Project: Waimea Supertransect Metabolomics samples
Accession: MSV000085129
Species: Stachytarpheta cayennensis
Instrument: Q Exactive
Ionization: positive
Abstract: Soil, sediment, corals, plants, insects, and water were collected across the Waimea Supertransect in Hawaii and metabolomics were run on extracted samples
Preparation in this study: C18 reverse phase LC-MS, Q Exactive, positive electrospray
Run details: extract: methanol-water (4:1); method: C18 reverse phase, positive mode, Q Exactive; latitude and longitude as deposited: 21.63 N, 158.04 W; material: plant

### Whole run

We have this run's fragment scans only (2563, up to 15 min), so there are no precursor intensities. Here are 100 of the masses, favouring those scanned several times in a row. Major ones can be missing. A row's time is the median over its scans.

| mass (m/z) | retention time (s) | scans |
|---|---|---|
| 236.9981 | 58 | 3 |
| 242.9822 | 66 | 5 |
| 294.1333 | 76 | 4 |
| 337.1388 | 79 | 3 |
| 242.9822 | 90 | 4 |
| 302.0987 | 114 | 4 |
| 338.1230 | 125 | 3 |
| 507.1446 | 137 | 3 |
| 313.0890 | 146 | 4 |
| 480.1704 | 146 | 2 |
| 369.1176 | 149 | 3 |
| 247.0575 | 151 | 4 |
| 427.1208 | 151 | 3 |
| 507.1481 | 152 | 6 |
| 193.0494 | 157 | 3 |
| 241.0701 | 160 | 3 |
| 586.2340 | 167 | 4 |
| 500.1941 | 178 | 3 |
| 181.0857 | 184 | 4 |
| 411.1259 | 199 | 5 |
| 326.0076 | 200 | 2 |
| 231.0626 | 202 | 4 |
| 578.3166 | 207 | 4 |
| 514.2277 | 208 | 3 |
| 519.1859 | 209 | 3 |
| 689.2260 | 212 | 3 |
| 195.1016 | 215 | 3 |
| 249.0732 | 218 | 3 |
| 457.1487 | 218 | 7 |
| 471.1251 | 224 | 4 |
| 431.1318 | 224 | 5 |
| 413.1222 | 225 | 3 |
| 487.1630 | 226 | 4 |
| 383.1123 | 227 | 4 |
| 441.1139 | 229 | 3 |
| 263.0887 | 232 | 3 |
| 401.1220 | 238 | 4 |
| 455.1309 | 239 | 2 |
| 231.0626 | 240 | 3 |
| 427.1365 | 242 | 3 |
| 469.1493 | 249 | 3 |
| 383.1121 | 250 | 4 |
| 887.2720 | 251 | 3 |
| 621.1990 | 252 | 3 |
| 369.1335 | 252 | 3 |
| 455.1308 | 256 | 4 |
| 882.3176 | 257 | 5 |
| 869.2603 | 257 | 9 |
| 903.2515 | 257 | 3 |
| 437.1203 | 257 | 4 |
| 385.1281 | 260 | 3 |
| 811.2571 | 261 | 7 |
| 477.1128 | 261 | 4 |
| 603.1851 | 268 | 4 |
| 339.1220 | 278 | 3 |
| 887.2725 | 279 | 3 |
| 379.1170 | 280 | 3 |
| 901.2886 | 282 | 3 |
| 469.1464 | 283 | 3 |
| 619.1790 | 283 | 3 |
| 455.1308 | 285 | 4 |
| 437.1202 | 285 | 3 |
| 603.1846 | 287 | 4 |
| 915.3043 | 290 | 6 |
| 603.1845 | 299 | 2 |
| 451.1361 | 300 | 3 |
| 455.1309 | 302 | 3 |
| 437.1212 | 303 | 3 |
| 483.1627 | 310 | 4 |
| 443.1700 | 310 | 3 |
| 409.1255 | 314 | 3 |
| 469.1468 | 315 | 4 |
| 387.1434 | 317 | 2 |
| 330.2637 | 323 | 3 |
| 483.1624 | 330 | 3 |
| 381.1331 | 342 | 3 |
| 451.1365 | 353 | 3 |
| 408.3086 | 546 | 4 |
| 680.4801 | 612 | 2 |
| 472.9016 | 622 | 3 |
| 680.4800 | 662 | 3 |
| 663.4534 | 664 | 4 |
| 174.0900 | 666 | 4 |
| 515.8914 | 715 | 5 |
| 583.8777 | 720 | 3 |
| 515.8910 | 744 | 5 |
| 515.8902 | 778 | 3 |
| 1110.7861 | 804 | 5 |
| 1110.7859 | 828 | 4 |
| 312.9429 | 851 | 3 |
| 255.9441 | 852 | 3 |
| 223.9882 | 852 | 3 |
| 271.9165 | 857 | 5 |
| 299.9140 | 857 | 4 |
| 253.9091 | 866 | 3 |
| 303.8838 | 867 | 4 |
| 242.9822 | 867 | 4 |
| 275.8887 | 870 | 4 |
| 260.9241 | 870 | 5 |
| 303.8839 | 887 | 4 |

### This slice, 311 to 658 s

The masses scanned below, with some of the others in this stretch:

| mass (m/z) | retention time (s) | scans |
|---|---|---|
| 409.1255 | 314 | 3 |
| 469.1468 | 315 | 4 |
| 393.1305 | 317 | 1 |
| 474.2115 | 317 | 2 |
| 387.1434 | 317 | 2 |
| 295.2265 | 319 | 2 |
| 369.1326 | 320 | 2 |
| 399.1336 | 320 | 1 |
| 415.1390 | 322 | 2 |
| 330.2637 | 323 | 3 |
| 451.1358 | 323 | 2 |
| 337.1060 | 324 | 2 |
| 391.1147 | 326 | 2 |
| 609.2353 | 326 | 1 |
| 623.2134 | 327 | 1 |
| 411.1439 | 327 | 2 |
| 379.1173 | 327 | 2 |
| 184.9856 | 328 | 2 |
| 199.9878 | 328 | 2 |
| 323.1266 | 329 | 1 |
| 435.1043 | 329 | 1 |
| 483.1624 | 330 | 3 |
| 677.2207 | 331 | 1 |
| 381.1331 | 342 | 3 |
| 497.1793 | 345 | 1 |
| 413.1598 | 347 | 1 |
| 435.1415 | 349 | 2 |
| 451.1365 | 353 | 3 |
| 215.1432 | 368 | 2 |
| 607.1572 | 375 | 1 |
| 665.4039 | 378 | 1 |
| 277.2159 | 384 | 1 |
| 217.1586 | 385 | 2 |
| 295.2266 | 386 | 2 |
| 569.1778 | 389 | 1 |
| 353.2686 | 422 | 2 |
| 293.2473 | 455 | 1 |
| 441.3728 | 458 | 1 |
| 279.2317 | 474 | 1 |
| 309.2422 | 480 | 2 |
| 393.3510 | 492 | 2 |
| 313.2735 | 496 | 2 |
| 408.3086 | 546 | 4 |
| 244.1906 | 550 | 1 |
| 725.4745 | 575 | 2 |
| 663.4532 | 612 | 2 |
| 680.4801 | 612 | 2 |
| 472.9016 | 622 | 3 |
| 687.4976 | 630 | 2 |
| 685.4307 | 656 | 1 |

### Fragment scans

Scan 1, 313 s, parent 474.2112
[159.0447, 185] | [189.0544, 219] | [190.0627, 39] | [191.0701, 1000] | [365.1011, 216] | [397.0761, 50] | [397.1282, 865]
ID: [M+NH4]+ of C25H28O8; a weak lead is CCOC(=O)C=Cc1ccc(OCOc2ccc(C=CC(=O)OCC)cc2OC)c(OC)c1 or something close to it. Confidence 0.51. Class: Cinnamic acids and derivatives.
Peaks: 397.1282 C22H21O7+; 191.0701 C11H11O3+; 189.0544 C11H9O3+; 159.0447 C10H7O2+

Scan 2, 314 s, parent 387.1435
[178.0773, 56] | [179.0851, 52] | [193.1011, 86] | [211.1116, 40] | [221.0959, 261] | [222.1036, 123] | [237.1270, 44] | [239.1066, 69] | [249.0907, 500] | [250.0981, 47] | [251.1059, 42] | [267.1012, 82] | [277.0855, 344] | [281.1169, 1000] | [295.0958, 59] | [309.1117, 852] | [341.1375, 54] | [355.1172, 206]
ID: Likely formula C21H22O7 ([M+H]+, ion C21H23O7+). Confidence 0.78.
Peaks: 355.1172 C20H19O6+ loss of CH4O; 309.1117 C19H17O4+ loss of C2H6O3; 281.1169 C18H17O3+ loss of C3H6O4; 277.0855 C18H13O3+; 267.1012 C17H15O3+ loss of C4H8O4; 249.0907 C17H13O2+ loss of C4H10O5; 239.1066 C16H15O2+ loss of C5H8O5; 237.1270 C17H17O+ loss of C4H6O6; 222.1036 C16H14O+•; 221.0959 C16H13O+ loss of C5H10O6; 211.1116 C15H15O+ loss of C6H8O6; 193.1011 C15H13+ loss of C6H10O7; 179.0851 C14H11+
Candidates for C21H22O7 [M+H]+, with the chance of each: C=C1C(=O)C23CC1(OC)CCC2C12C=CC(=O)C(C)(C(=O)O1)C2C3C(=O)OC (0.32); none of these (0.68)

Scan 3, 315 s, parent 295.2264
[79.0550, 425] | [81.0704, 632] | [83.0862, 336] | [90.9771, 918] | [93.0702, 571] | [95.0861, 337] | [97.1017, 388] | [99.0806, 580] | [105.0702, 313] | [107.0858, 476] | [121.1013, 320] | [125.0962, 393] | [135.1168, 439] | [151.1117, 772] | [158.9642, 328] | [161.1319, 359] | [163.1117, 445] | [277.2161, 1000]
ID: Ion formula C18H31O3+; adduct and structure open. Confidence 1.00.
Peaks: 277.2161 C18H29O2+ loss of H2O; 163.1117 C11H15O+ loss of C7H16O2; 161.1319 C12H17+ loss of C6H14O3; 151.1117 C10H15O+ loss of C8H16O2; 135.1168 C10H15+ loss of C8H16O3; 125.0962 C8H13O+ loss of C10H18O2; 121.1013 C9H13+ loss of C9H18O3; 107.0858 C8H11+ loss of C10H20O3; 105.0702 C8H9+ loss of C10H22O3; 99.0806 C6H11O+ loss of C12H20O2; 97.1017 C7H13+ loss of C11H18O3; 95.0861 C7H11+; 93.0702 C7H9+; 83.0862 C6H11+; 81.0704 C6H9+; 79.0550 C6H7+

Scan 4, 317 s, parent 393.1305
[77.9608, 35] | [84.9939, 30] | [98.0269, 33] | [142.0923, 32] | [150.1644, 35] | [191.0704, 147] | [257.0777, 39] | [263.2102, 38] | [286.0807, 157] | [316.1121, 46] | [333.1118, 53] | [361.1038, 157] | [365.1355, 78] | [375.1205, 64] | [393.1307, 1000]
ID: Likely formula C21H22O6 ([M+Na]+, ion C21H22NaO6+). Confidence 0.94.
Peaks: 393.1307 C21H22NaO6+ (precursor); 375.1205 C21H20NaO5+ loss of H2O; 365.1355 C20H22NaO5+ loss of CO; 333.1118 C21H17O4+; 286.0807 C14H15NaO5+•; 191.0704 C11H11O3+

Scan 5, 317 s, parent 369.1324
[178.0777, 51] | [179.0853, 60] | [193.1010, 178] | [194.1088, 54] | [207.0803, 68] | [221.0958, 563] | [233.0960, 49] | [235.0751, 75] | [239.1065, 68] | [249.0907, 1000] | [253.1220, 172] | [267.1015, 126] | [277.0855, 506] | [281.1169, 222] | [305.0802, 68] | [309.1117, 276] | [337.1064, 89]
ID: Ion formula C21H21O6+; adduct and structure open. Confidence 0.97.
Peaks: 309.1117 C19H17O4+ loss of C2H4O2; 281.1169 C18H17O3+ loss of C3H4O3; 277.0855 C18H13O3+ loss of C3H8O3; 267.1015 C17H15O3+ loss of C4H6O3; 253.1220 C17H17O2+ loss of C4H4O4; 249.0907 C17H13O2+ loss of C4H8O4; 239.1065 C16H15O2+ loss of C5H6O4; 235.0751 C16H11O2+ loss of C5H10O4; 233.0960 C17H13O+ loss of C4H8O5; 221.0958 C16H13O+ loss of C5H8O5; 207.0803 C15H11O+ loss of C6H10O5; 193.1010 C15H13+ loss of C6H8O6; 179.0853 C14H11+ loss of C7H10O6

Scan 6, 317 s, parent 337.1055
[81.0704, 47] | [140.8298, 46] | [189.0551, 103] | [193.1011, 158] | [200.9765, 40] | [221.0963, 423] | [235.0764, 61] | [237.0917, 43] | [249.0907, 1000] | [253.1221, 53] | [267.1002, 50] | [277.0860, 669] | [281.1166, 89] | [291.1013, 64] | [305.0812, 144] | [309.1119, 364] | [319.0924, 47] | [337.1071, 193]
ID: Best ion formula, uncertain: C20H17O5+. Confidence 0.66.
Peaks: 337.1071 C20H17O5+ (precursor); 309.1119 C19H17O4+ loss of CO; 305.0812 C19H13O4+ loss of CH4O; 291.1013 C19H15O3+ loss of CH2O2; 277.0860 C18H13O3+ loss of C2H4O2; 253.1221 C17H17O2+ loss of C3O3; 249.0907 C17H13O2+ loss of C3H4O3; 237.0917 C16H13O2+ loss of C4H4O3; 235.0764 C16H11O2+ loss of C4H6O3; 221.0963 C16H13O+ loss of C4H4O4; 193.1011 C15H13+ loss of C5H4O5; 189.0551 C11H9O3+ loss of C9H8O2; 81.0704 C6H9+

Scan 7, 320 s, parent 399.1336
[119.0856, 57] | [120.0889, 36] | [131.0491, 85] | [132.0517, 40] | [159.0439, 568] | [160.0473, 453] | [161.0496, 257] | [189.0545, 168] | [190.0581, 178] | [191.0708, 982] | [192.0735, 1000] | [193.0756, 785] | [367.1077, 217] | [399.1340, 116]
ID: Best ion formula, uncertain: C22H21O7+. What was isolated is the M+2 isotope of that ion.

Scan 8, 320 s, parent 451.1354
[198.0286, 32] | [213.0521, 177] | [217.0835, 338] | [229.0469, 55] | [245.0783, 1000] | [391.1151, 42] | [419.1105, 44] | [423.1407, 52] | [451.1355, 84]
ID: Likely formula C23H24O8 ([M+Na]+, ion C23H24NaO8+). Confidence 0.87.
Peaks: 451.1355 C23H24NaO8+ (precursor); 423.1407 C22H24NaO7+ loss of CO; 419.1105 C22H20NaO7+ loss of CH4O; 391.1151 C21H20NaO6+ loss of C2H4O2; 245.0783 C12H14NaO4+; 229.0469 C11H10NaO4+; 217.0835 C11H14NaO3+; 213.0521 C11H10NaO3+

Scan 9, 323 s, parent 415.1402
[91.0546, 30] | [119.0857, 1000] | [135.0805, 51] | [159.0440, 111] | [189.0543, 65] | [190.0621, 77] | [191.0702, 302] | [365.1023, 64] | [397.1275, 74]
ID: Ion formula C22H23O8+; adduct and structure open. This scan alone may not settle the call. Confidence 0.95.
Peaks: 397.1275 C22H21O7+ loss of H2O; 365.1023 C21H17O6+; 191.0702 C11H11O3+; 189.0543 C11H9O3+; 159.0440 C10H7O2+; 135.0805 C9H11O+; 119.0857 C9H11+

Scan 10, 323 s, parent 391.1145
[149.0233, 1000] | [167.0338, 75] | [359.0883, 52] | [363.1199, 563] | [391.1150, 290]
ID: Best ion formula, uncertain: C21H20NaO6+. Confidence 0.82.
Peaks: 391.1150 C21H20NaO6+ (precursor); 363.1199 C20H20NaO5+ loss of CO; 167.0338 C8H7O4+; 149.0233 C8H5O3+

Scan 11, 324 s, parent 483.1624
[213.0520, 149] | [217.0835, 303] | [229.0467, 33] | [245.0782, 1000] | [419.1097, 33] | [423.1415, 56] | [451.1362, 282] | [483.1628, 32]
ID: Best ion formula, uncertain: C24H28NaO9+. Confidence 0.62.
Peaks: 483.1628 C24H28NaO9+ (precursor); 451.1362 C23H24NaO8+ loss of CH4O; 423.1415 C22H24NaO7+ loss of C2H4O2; 245.0782 C12H14NaO4+; 217.0835 C11H14NaO3+; 213.0520 C11H10NaO3+
Candidates for C24H28O9 [M+Na]+, with the chance of each: COC(=O)C=CC1=CC2C(=O)C(OC)(OC)C1C(C(=O)OC)C2c1ccc(OC)c(OC)c1 (0.36); none of these (0.64)

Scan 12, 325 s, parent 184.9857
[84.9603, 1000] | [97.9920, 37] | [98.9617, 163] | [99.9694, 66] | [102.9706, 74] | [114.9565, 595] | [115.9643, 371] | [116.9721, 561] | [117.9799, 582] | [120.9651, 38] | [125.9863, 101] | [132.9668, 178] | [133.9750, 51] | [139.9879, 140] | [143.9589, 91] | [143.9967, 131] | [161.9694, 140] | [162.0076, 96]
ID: Likely inorganic or metal-containing ion. Confidence 0.80.

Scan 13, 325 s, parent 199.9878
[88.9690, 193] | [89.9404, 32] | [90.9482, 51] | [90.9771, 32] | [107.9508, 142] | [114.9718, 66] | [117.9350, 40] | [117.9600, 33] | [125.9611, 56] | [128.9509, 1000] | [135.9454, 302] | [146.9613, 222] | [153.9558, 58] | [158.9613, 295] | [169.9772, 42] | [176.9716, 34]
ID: Likely inorganic or metal-containing ion. Confidence 0.80.

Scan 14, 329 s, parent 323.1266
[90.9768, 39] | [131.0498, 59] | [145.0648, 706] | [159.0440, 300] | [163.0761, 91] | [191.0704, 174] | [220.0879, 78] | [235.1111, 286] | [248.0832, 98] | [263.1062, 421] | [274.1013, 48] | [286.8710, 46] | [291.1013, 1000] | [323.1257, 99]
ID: Best ion formula, uncertain: C20H19O4+. Confidence 0.70.
Peaks: 323.1257 C20H19O4+ (precursor); 291.1013 C19H15O3+ loss of CH4O; 263.1062 C18H15O2+ loss of C2H4O2; 191.0704 C11H11O3+ loss of C9H8O; 163.0761 C10H11O2+ loss of C10H8O2; 159.0440 C10H7O2+ loss of C10H12O2; 145.0648 C10H9O+ loss of C10H10O3; 131.0498 C9H7O+ loss of C11H12O3

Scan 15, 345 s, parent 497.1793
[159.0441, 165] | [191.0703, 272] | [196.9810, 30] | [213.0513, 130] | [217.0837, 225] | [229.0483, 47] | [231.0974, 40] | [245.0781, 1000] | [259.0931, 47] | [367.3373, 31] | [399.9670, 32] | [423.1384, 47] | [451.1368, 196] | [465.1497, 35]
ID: Candidate ion formulas, none certain: C26H26N4NaO5+ 0.08. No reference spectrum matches.

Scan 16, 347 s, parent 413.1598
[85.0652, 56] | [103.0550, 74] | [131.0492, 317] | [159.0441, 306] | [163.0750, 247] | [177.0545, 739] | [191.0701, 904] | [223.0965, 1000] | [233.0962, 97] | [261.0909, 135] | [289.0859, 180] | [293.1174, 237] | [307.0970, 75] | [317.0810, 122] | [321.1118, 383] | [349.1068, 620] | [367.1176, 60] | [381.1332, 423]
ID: Best ion formula, uncertain: C23H25O7+. This scan alone may not settle the call. Confidence 0.76.
Peaks: 381.1332 C22H21O6+ loss of CH4O; 367.1176 C21H19O6+ loss of C2H6O; 349.1068 C21H17O5+; 321.1118 C20H17O4+ loss of C3H8O3; 317.0810 C20H13O4+; 307.0970 C19H15O4+ loss of C4H10O3; 293.1174 C19H17O3+ loss of C4H8O4; 261.0909 C18H13O2+ loss of C5H12O5; 233.0962 C17H13O+ loss of C6H12O6; 223.0965 C12H15O4+ loss of C11H10O3; 191.0701 C11H11O3+; 177.0545 C10H9O3+; 163.0750 C10H11O2+; 159.0441 C10H7O2+; 131.0492 C9H7O+; 103.0550 C8H7+; 85.0652 C5H9O+

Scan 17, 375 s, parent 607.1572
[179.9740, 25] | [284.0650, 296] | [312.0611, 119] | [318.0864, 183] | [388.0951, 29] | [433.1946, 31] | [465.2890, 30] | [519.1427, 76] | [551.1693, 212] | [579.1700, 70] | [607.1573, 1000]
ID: Candidate ion formulas, none certain: C33H28NaO10+ 0.57. If right, neutral C33H28O10, [M+Na]+. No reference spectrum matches.

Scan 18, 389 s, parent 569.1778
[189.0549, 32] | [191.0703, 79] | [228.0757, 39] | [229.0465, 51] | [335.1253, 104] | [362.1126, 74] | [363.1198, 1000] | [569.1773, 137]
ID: No confident formula. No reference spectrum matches.

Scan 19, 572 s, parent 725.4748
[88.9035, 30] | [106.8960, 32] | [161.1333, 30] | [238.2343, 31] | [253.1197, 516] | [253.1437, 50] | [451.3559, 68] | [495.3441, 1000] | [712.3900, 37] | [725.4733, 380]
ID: Candidate ion formulas, none certain: C45H66NaO6+ 0.10. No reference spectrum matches.

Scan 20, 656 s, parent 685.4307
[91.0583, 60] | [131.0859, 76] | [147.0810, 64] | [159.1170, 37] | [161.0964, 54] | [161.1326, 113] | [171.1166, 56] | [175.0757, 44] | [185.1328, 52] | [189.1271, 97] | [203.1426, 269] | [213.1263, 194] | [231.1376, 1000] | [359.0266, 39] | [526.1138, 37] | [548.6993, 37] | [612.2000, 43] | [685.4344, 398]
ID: By mass alone: 171.1166 C13H15+, 161.1326 C12H17+, 131.0859 C10H11+. No confident formula. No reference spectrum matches.

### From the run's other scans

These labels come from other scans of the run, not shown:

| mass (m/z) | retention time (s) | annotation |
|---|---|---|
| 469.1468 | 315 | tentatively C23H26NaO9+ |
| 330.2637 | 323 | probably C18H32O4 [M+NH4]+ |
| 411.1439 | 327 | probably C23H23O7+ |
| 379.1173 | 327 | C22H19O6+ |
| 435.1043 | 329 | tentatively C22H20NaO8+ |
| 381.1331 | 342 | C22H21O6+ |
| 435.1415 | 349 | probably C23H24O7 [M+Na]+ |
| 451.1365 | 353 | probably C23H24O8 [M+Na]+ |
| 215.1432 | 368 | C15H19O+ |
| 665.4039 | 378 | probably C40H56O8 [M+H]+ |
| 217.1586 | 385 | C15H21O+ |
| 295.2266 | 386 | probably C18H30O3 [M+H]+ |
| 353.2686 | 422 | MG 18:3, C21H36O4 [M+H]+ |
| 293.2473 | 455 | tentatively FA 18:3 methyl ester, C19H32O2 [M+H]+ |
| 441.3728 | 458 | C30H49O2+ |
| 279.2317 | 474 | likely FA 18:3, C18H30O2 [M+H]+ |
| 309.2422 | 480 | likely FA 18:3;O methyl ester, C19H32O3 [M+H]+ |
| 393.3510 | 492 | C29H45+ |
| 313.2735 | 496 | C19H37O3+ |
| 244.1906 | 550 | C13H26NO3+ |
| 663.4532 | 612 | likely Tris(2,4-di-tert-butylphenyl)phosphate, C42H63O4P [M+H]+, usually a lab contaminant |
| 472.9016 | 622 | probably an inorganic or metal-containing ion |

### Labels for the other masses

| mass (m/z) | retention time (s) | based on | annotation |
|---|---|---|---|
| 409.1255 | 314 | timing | probably [M+Na]+ of the molecule that gives 387.1434 (C21H22O7) |
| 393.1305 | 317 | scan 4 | probably C21H22O6 [M+Na]+ |
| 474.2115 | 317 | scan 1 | tentatively CCOC(=O)C=Cc1ccc(OCOc2ccc(C=CC(=O)OCC)cc2OC)c(OC)c1 or an isomer, C25H28O8 [M+NH4]+ |
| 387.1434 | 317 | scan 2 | probably C21H22O7 [M+H]+ |
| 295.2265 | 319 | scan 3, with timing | probably [M+H-H2O]+ of the molecule that gives 330.2637 (C18H32O4) |
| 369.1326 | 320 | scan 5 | C21H21O6+ |
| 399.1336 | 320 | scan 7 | perhaps an isotope peak of C22H21O7+ |
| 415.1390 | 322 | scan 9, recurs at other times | probably C22H23O8+ (perhaps background, or a peak's tail) |
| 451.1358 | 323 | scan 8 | probably C23H24O8 [M+Na]+ |
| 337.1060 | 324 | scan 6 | tentatively C20H17O5+ |
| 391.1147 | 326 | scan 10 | tentatively C21H20NaO6+ |
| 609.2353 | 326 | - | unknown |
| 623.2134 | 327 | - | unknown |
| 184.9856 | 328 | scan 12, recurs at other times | probably an inorganic or metal-containing ion (perhaps background, or a peak's tail) |
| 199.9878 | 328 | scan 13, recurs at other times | probably an inorganic or metal-containing ion (perhaps background, or a peak's tail) |
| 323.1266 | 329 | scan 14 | tentatively C20H19O4+ |
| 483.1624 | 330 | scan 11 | tentatively C24H28NaO9+ |
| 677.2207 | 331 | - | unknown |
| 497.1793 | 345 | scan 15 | unknown |
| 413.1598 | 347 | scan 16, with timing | probably [M+H]+ of the molecule that gives 435.1415 (C23H24O7) |
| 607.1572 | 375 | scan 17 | unknown |
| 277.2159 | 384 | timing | probably [M+H-H2O]+ of the molecule that gives 295.2266 (C18H30O3) |
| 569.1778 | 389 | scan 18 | unknown |
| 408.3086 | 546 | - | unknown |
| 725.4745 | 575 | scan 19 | unknown |
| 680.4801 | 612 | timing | probably [M+NH4]+ of the molecule that gives 663.4532 (likely Tris(2,4-di-tert-butylphenyl)phosphate), usually a lab contaminant |
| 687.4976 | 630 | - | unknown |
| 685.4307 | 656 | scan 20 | unknown |

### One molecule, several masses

- At 317 s, 2 masses probably come from one molecule, C21H22O7: 387.1434 [M+H]+ and 409.1255 [M+Na]+.
- At 323 s, 2 masses probably come from one molecule, C18H32O4: 330.2637 [M+NH4]+ and 295.2265 [M+H-H2O]+.
- At 349 s, 2 masses probably come from one molecule, C23H24O7: 435.1415 [M+Na]+ and 413.1598 [M+H]+.
- At 386 s, 2 masses probably come from one molecule, C18H30O3: 295.2266 [M+H]+ and 277.2159 [M+H-H2O]+.
- At 612 s, 2 masses probably come from one molecule, likely Tris(2,4-di-tert-butylphenyl)phosphate (C42H63O4P), usually a lab contaminant: 663.4532 [M+H]+ and 680.4801 [M+NH4]+.